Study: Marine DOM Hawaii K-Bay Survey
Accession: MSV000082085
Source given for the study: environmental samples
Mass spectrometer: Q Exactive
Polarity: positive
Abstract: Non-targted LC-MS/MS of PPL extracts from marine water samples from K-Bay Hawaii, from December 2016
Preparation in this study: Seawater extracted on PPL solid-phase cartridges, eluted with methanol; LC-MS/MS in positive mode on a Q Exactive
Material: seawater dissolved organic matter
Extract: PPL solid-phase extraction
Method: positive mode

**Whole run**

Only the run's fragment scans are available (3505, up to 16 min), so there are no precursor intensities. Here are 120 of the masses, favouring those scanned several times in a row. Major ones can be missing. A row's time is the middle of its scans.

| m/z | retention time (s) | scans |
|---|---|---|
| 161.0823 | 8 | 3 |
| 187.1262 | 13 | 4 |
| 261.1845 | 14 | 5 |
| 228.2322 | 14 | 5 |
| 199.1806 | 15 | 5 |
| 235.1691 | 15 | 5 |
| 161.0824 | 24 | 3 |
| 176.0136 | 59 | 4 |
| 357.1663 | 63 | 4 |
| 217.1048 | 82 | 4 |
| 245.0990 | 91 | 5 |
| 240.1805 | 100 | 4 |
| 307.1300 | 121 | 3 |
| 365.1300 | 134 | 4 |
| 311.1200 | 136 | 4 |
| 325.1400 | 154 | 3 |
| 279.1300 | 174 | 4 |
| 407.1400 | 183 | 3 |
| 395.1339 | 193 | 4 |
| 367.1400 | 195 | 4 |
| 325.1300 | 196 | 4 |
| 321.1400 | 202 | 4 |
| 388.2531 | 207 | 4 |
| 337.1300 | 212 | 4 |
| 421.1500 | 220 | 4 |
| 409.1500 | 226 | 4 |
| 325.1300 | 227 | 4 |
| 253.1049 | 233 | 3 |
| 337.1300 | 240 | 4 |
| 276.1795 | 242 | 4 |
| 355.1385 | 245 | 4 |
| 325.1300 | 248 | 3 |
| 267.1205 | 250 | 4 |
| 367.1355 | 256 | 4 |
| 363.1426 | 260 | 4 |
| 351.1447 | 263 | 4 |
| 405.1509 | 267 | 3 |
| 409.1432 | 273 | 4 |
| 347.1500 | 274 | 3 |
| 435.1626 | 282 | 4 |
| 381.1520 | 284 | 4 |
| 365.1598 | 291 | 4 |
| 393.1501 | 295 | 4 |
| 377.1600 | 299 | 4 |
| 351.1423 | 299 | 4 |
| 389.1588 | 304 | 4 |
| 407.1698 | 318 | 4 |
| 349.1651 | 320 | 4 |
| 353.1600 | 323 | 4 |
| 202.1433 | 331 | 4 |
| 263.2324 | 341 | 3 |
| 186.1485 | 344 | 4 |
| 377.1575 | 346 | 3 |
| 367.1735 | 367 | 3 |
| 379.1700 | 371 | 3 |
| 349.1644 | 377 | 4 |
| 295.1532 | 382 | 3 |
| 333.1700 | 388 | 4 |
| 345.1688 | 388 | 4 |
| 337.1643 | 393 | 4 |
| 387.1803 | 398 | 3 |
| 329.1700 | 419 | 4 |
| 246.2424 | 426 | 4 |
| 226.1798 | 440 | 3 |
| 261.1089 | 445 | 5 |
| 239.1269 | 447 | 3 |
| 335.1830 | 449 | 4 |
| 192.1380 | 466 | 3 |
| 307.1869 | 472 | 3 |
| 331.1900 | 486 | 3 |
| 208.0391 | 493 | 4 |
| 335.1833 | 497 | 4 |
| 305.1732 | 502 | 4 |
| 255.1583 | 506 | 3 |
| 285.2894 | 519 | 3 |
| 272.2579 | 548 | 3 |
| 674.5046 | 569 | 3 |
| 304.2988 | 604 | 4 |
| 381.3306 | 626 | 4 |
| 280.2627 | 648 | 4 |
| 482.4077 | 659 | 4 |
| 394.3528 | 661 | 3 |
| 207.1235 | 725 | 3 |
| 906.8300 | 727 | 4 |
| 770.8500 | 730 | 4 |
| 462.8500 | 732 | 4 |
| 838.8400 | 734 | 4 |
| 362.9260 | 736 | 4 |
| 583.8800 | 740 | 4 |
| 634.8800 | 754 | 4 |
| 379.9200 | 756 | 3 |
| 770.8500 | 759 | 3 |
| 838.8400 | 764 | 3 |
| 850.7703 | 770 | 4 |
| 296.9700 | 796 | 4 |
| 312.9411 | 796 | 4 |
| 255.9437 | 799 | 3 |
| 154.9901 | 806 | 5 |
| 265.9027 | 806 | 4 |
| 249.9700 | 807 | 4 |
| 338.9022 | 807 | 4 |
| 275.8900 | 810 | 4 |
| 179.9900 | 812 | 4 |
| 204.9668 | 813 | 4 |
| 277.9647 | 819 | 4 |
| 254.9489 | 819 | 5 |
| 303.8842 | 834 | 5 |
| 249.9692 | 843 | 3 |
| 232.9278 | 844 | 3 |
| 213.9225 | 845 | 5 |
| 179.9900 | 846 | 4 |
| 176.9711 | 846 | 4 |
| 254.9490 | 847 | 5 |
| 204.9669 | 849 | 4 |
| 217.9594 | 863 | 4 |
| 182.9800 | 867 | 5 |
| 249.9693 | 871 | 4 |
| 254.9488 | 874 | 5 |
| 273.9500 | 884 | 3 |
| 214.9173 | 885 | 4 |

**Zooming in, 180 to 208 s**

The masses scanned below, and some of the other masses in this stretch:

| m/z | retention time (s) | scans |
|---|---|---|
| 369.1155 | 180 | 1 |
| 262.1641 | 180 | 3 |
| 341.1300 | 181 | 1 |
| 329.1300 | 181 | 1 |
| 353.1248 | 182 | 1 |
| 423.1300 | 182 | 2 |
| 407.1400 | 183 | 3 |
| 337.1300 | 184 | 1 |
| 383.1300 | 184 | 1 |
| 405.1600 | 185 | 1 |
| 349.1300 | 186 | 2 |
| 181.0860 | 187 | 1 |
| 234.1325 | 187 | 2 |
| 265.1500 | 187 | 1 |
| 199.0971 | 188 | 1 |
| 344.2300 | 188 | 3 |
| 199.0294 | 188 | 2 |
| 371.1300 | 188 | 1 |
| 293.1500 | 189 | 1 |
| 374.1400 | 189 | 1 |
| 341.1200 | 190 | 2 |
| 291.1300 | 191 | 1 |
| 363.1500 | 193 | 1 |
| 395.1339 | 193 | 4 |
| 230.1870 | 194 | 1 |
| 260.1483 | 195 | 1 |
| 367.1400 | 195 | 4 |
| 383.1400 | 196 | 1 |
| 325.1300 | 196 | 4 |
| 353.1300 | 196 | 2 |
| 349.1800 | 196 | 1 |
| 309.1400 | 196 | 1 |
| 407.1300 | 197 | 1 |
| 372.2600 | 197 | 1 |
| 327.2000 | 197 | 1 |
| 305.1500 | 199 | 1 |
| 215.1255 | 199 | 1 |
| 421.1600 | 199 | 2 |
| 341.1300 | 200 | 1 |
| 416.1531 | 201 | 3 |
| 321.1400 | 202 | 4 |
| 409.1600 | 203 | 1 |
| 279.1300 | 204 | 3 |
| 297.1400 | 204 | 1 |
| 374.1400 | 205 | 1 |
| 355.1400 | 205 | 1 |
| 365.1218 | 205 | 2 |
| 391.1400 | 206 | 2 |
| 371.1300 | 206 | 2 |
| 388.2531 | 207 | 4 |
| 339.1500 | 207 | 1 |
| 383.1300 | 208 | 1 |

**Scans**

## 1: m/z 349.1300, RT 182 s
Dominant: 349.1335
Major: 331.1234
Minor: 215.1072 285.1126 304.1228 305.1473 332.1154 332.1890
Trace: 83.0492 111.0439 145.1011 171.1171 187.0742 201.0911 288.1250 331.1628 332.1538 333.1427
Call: Best ion formula, uncertain: C18H21O7+. Possibly formed in the source.
Peaks:
  m/z 83.0492 C5H7O+
  m/z 111.0439 C6H7O2+
  m/z 145.1011 C11H13+
  m/z 171.1171 C13H15+
  m/z 187.0742 C12H11O2+
  m/z 201.0911 C13H13O2+
  m/z 215.1072 C14H15O2+
  m/z 285.1126 C17H17O4+ (loss of CH2O2 + H2O)

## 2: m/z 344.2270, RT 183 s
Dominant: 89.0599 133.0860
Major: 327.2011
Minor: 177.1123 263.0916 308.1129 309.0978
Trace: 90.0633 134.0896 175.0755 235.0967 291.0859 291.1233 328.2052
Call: [M+NH4]+ of C14H30O8; probably heptaethylene glycol, OCCOCCOCCOCCOCCOCCOCCO or a near isomer.
Chance of each structure for C14H30O8 [M+NH4]+:
  0.14 heptaethylene glycol, OCCOCCOCCOCCOCCOCCOCCO
  0.86 something else
Peaks:
  m/z 89.0599 C4H9O2+
  m/z 133.0860 C6H13O3+
  m/z 175.0755 C11H11O2+
  m/z 177.1123 C8H17O4+
  m/z 327.2011 C14H31O8+ (loss of NH3)

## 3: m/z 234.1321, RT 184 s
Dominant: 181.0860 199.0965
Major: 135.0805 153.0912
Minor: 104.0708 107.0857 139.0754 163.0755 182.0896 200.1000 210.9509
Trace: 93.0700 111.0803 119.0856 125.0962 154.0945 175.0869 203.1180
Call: The ion is C10H20NO5+.
Peaks:
  m/z 93.0700 C7H9+
  m/z 107.0857 C8H11+
  m/z 111.0803 C7H11O+
  m/z 119.0856 C9H11+
  m/z 125.0962 C8H13O+
  m/z 135.0805 C9H11O+
  m/z 139.0754 C8H11O2+
  m/z 153.0912 C9H13O2+
  m/z 163.0755 C10H11O2+
  m/z 181.0860 C10H13O3+ (loss of 2 H2O + NH3)
  m/z 199.0965 C10H15O4+ (loss of H2O + NH3)

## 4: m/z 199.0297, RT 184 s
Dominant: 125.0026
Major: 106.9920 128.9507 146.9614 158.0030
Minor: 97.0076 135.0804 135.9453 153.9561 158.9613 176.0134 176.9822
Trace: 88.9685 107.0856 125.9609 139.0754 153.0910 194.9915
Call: Likely inorganic or metal-containing ion. A better scan would help confirm this.

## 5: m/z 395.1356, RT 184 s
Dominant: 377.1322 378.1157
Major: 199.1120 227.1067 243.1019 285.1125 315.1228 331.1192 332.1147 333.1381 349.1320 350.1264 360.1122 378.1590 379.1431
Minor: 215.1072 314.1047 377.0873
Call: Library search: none. No confident formula. Neutral losses: CH2O2 to 349.1320, CH2O2 + H2O to 331.1192.

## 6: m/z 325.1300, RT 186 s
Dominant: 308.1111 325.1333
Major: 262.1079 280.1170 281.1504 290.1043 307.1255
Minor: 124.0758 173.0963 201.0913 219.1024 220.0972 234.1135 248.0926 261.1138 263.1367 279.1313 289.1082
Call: Probably not a sample metabolite as such: calcium adduct ion, CaC13H26O5Na+.

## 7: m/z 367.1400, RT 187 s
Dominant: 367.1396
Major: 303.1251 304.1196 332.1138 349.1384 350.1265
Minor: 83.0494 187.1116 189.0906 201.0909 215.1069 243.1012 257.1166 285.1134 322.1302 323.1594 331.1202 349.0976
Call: Likely metal adduct ion.

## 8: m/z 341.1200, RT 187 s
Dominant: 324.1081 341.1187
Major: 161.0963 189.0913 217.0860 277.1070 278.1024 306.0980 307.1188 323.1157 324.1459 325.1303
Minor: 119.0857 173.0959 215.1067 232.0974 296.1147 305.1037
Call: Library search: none. No confident formula. Fragments with one fitting formula: 119.0857 C9H11+.

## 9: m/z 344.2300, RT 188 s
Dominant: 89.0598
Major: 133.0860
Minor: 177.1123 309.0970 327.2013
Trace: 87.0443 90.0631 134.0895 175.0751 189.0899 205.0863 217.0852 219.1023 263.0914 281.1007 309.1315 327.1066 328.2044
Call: [M+NH4]+ of C14H30O8; probably heptaethylene glycol, OCCOCCOCCOCCOCCOCCOCCO or a near isomer.
Chance of each structure for C14H30O8 [M+NH4]+:
  0.14 heptaethylene glycol, OCCOCCOCCOCCOCCOCCOCCO
  0.86 something else
Peaks:
  m/z 87.0443 C4H7O2+
  m/z 89.0598 C4H9O2+
  m/z 133.0860 C6H13O3+
  m/z 175.0751 C11H11O2+
  m/z 177.1123 C8H17O4+
  m/z 189.0899 C12H13O2+
  m/z 327.2013 C14H31O8+ (loss of NH3)

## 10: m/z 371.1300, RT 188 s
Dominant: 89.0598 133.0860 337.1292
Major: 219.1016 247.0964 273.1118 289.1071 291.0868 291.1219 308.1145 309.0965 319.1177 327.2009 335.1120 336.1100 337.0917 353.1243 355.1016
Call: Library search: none. No confident formula. Fragments with one fitting formula: 89.0598 C4H9O2+.

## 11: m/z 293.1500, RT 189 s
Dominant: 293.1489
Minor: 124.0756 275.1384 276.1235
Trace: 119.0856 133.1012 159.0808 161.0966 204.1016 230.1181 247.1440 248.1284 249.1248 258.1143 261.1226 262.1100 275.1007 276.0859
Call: Best ion formula, uncertain: C15H21N2O4+.
Peaks:
  m/z 119.0856 C9H11+
  m/z 124.0756 C7H10NO+
  m/z 133.1012 C10H13+
  m/z 159.0808 C11H11O+
  m/z 161.0966 C11H13O+
  m/z 204.1016 C12H14NO2+ (loss of C3H7NO2)
  m/z 230.1181 C14H16NO2+ (loss of CH5NO2)
  m/z 247.1440 C14H19N2O2+ (loss of CH2O2)
  m/z 248.1284 C14H18NO3+ (loss of CH3NO)
  m/z 249.1248 C13H17N2O3+ (loss of C2H4O)
  m/z 258.1143 C15H16NO3+ (loss of H2O + NH3)
  m/z 261.1226 C14H17N2O3+ (loss of CH4O)
  m/z 275.1384 C15H19N2O3+ (loss of H2O)
  m/z 276.1235 C15H18NO4+ (loss of NH3)
  m/z 293.1489 C15H21N2O4+ precursor

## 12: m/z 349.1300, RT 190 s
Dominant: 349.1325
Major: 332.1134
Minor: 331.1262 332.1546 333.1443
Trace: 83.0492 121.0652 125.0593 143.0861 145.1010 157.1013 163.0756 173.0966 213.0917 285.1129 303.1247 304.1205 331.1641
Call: Best ion formula, uncertain: C18H21O7+. The call may need more than this one scan.

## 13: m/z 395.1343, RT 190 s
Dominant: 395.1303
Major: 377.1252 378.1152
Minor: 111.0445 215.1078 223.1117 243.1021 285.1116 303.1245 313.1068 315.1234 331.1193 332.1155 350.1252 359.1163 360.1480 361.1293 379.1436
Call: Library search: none. No confident formula. Neutral losses: H2O to 377.1252, CH2O2 + H2O to 331.1193.

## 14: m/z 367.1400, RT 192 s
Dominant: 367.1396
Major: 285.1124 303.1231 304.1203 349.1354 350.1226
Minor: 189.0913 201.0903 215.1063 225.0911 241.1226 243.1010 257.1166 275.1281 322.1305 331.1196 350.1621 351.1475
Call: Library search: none. No confident formula. Neutral losses: 2 H2O to 331.1196, CH2O2 + H2O to 303.1231.

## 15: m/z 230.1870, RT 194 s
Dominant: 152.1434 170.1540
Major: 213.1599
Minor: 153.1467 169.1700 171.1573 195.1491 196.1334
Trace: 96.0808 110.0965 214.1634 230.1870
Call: The ion is C11H24N3O2+.
Peaks:
  m/z 96.0808 C6H10N+
  m/z 110.0965 C7H12N+
  m/z 152.1434 C10H18N+ (loss of CH6N2O2)
  m/z 169.1700 C10H21N2+ (loss of CH3NO2)
  m/z 170.1540 C10H20NO+ (loss of CH4N2O)
  m/z 195.1491 C11H19N2O+ (loss of H2O + NH3)
  m/z 213.1599 C11H21N2O2+ (loss of NH3)
  m/z 230.1870 C11H24N3O2+ precursor

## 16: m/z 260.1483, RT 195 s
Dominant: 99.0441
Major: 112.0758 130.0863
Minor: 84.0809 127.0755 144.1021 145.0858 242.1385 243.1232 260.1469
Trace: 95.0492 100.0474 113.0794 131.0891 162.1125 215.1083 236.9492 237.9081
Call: The ion is C12H22NO5+.
Peaks:
  m/z 95.0492 C6H7O+
  m/z 99.0441 C5H7O2+
  m/z 127.0755 C7H11O2+
  m/z 145.0858 C7H13O3+
  m/z 162.1125 C7H16NO3+ (loss of C5H6O2)
  m/z 242.1385 C12H20NO4+ (loss of H2O)
  m/z 243.1232 C12H19O5+ (loss of NH3)
  m/z 260.1469 C12H22NO5+ precursor

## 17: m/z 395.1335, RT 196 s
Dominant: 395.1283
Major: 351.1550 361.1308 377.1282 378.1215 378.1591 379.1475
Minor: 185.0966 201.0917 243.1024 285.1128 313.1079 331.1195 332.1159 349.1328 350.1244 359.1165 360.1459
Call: Likely metal adduct ion.

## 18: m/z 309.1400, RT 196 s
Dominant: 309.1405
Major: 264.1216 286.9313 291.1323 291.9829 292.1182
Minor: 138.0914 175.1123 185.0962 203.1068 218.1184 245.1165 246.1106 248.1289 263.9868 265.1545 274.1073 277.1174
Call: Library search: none. No confident formula.

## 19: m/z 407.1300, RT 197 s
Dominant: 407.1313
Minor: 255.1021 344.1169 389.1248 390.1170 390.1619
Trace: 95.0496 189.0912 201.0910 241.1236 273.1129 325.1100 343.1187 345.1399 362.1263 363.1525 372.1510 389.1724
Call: Best ion formula, uncertain: C20H23O9+. A better scan would help confirm this.
Peaks:
  m/z 95.0496 C6H7O+
  m/z 189.0912 C12H13O2+
  m/z 201.0910 C13H13O2+
  m/z 241.1236 C16H17O2+
  m/z 255.1021 C16H15O3+
  m/z 273.1129 C16H17O4+
  m/z 343.1187 C19H19O6+ (loss of CH2O2 + H2O)
  m/z 389.1248 C20H21O8+ (loss of H2O)
  m/z 407.1313 C20H23O9+ precursor

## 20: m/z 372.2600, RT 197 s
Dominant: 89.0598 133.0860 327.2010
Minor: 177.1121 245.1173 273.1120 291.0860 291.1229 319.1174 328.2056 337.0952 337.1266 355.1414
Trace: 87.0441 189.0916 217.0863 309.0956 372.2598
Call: Likely formula C16H34O8 ([M+NH4]+, ion C16H38NO8+). Class: Organooxygen compounds.
Chance of each structure for C16H34O8 [M+NH4]+:
  0.20 CCOCCOCCOCCOCCOCCOCCOCCO
  0.80 something else
Peaks:
  m/z 87.0441 C4H7O2+
  m/z 89.0598 C4H9O2+
  m/z 133.0860 C6H13O3+
  m/z 177.1121 C8H17O4+
  m/z 189.0916 C12H13O2+
  m/z 327.2010 C14H31O8+ (loss of C2H7N)
  m/z 372.2598 C16H38NO8+ precursor

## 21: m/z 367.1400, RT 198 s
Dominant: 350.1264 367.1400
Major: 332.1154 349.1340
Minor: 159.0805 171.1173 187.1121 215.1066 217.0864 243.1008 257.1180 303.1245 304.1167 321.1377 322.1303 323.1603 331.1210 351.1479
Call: Likely metal adduct ion.

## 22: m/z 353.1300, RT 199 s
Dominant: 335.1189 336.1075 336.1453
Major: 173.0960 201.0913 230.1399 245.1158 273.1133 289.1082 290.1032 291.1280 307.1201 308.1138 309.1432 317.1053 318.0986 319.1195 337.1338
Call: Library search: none. No confident formula. Neutral losses: H2O to 335.1189.

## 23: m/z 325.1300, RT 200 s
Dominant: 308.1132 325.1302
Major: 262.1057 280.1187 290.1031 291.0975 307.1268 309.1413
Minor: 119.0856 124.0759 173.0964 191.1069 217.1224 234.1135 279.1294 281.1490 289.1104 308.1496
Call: Probably not a sample metabolite as such: calcium adduct ion, CaC13H26O5Na+.

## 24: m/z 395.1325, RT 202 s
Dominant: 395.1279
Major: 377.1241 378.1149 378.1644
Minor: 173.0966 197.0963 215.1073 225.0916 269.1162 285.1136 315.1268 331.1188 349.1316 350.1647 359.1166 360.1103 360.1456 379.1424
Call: Likely metal adduct ion.

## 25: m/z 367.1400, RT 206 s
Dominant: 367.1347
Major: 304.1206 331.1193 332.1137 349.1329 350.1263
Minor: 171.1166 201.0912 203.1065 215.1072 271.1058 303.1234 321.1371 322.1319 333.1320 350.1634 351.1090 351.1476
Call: Likely metal adduct ion.

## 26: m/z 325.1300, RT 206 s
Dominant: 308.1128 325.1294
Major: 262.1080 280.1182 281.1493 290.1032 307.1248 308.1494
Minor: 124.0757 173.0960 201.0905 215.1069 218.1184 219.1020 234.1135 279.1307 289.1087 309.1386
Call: Probably not a sample metabolite as such: calcium adduct ion, CaC13H26O5Na+.

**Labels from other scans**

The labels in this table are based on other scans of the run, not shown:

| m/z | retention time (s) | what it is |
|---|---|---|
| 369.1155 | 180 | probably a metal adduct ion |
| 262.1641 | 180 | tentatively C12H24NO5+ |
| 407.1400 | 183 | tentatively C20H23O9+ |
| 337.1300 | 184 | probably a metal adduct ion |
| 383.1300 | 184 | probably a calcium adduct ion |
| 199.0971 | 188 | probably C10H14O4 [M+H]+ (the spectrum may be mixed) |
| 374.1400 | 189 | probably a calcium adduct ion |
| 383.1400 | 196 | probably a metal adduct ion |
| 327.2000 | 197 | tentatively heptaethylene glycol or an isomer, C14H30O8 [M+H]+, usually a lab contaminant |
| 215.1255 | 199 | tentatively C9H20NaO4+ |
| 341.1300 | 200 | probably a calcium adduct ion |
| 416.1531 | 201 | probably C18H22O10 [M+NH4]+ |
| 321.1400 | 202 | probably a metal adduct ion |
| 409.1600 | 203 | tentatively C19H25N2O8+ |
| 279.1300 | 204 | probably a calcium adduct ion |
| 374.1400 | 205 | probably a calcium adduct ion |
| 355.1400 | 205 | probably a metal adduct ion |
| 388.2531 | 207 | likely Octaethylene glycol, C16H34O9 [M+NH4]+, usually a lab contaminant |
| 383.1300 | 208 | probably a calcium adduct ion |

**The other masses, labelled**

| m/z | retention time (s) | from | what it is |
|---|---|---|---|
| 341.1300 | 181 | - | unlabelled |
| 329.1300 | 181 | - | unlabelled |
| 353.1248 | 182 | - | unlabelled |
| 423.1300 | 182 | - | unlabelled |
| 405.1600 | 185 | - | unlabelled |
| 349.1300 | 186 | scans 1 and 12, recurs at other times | tentatively C18H21O7+ (perhaps background, or a peak's tail) |
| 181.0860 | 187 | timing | probably [M+H-H2O]+ of the molecule that gives 199.0971 (C10H14O4) |
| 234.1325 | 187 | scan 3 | C10H20NO5+ |
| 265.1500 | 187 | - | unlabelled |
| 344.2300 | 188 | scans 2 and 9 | likely heptaethylene glycol or an isomer, C14H30O8 [M+NH4]+, usually a lab contaminant |
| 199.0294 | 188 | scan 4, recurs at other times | probably an inorganic or metal-containing ion (perhaps background, or a peak's tail) |
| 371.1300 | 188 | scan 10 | unlabelled |
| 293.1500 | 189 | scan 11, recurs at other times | tentatively C15H21N2O4+ (perhaps background, or a peak's tail) |
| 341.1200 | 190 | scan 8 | unlabelled |
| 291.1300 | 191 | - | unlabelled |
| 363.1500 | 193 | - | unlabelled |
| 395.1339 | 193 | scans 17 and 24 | probably a metal adduct ion |
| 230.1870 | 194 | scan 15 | C11H24N3O2+ |
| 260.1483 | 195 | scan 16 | C12H22NO5+ |
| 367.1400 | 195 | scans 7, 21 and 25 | probably a metal adduct ion |
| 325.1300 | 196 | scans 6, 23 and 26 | probably a calcium adduct ion |
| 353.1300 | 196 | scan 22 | unlabelled |
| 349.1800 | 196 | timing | probably [M+Na]+ of the molecule that gives 327.2000 (tentatively heptaethylene glycol or an isomer), usually a lab contaminant |
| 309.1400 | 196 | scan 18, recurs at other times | unlabelled (perhaps background, or a peak's tail) |
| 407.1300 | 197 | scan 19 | tentatively C20H23O9+ |
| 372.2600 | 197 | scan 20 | probably C16H34O8 [M+NH4]+ |
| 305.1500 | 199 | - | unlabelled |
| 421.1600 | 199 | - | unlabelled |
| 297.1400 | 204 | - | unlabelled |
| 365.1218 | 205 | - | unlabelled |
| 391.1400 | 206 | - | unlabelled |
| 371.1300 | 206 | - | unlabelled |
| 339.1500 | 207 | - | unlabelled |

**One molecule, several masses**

- At 188 s, 2 masses probably come from one molecule, C10H14O4: 199.0971 [M+H]+ and 181.0860 [M+H-H2O]+.
- At 197 s, 2 masses probably come from one molecule, tentatively heptaethylene glycol or an isomer (C14H30O8), usually a lab contaminant: 327.2000 [M+H]+ and 349.1800 [M+Na]+.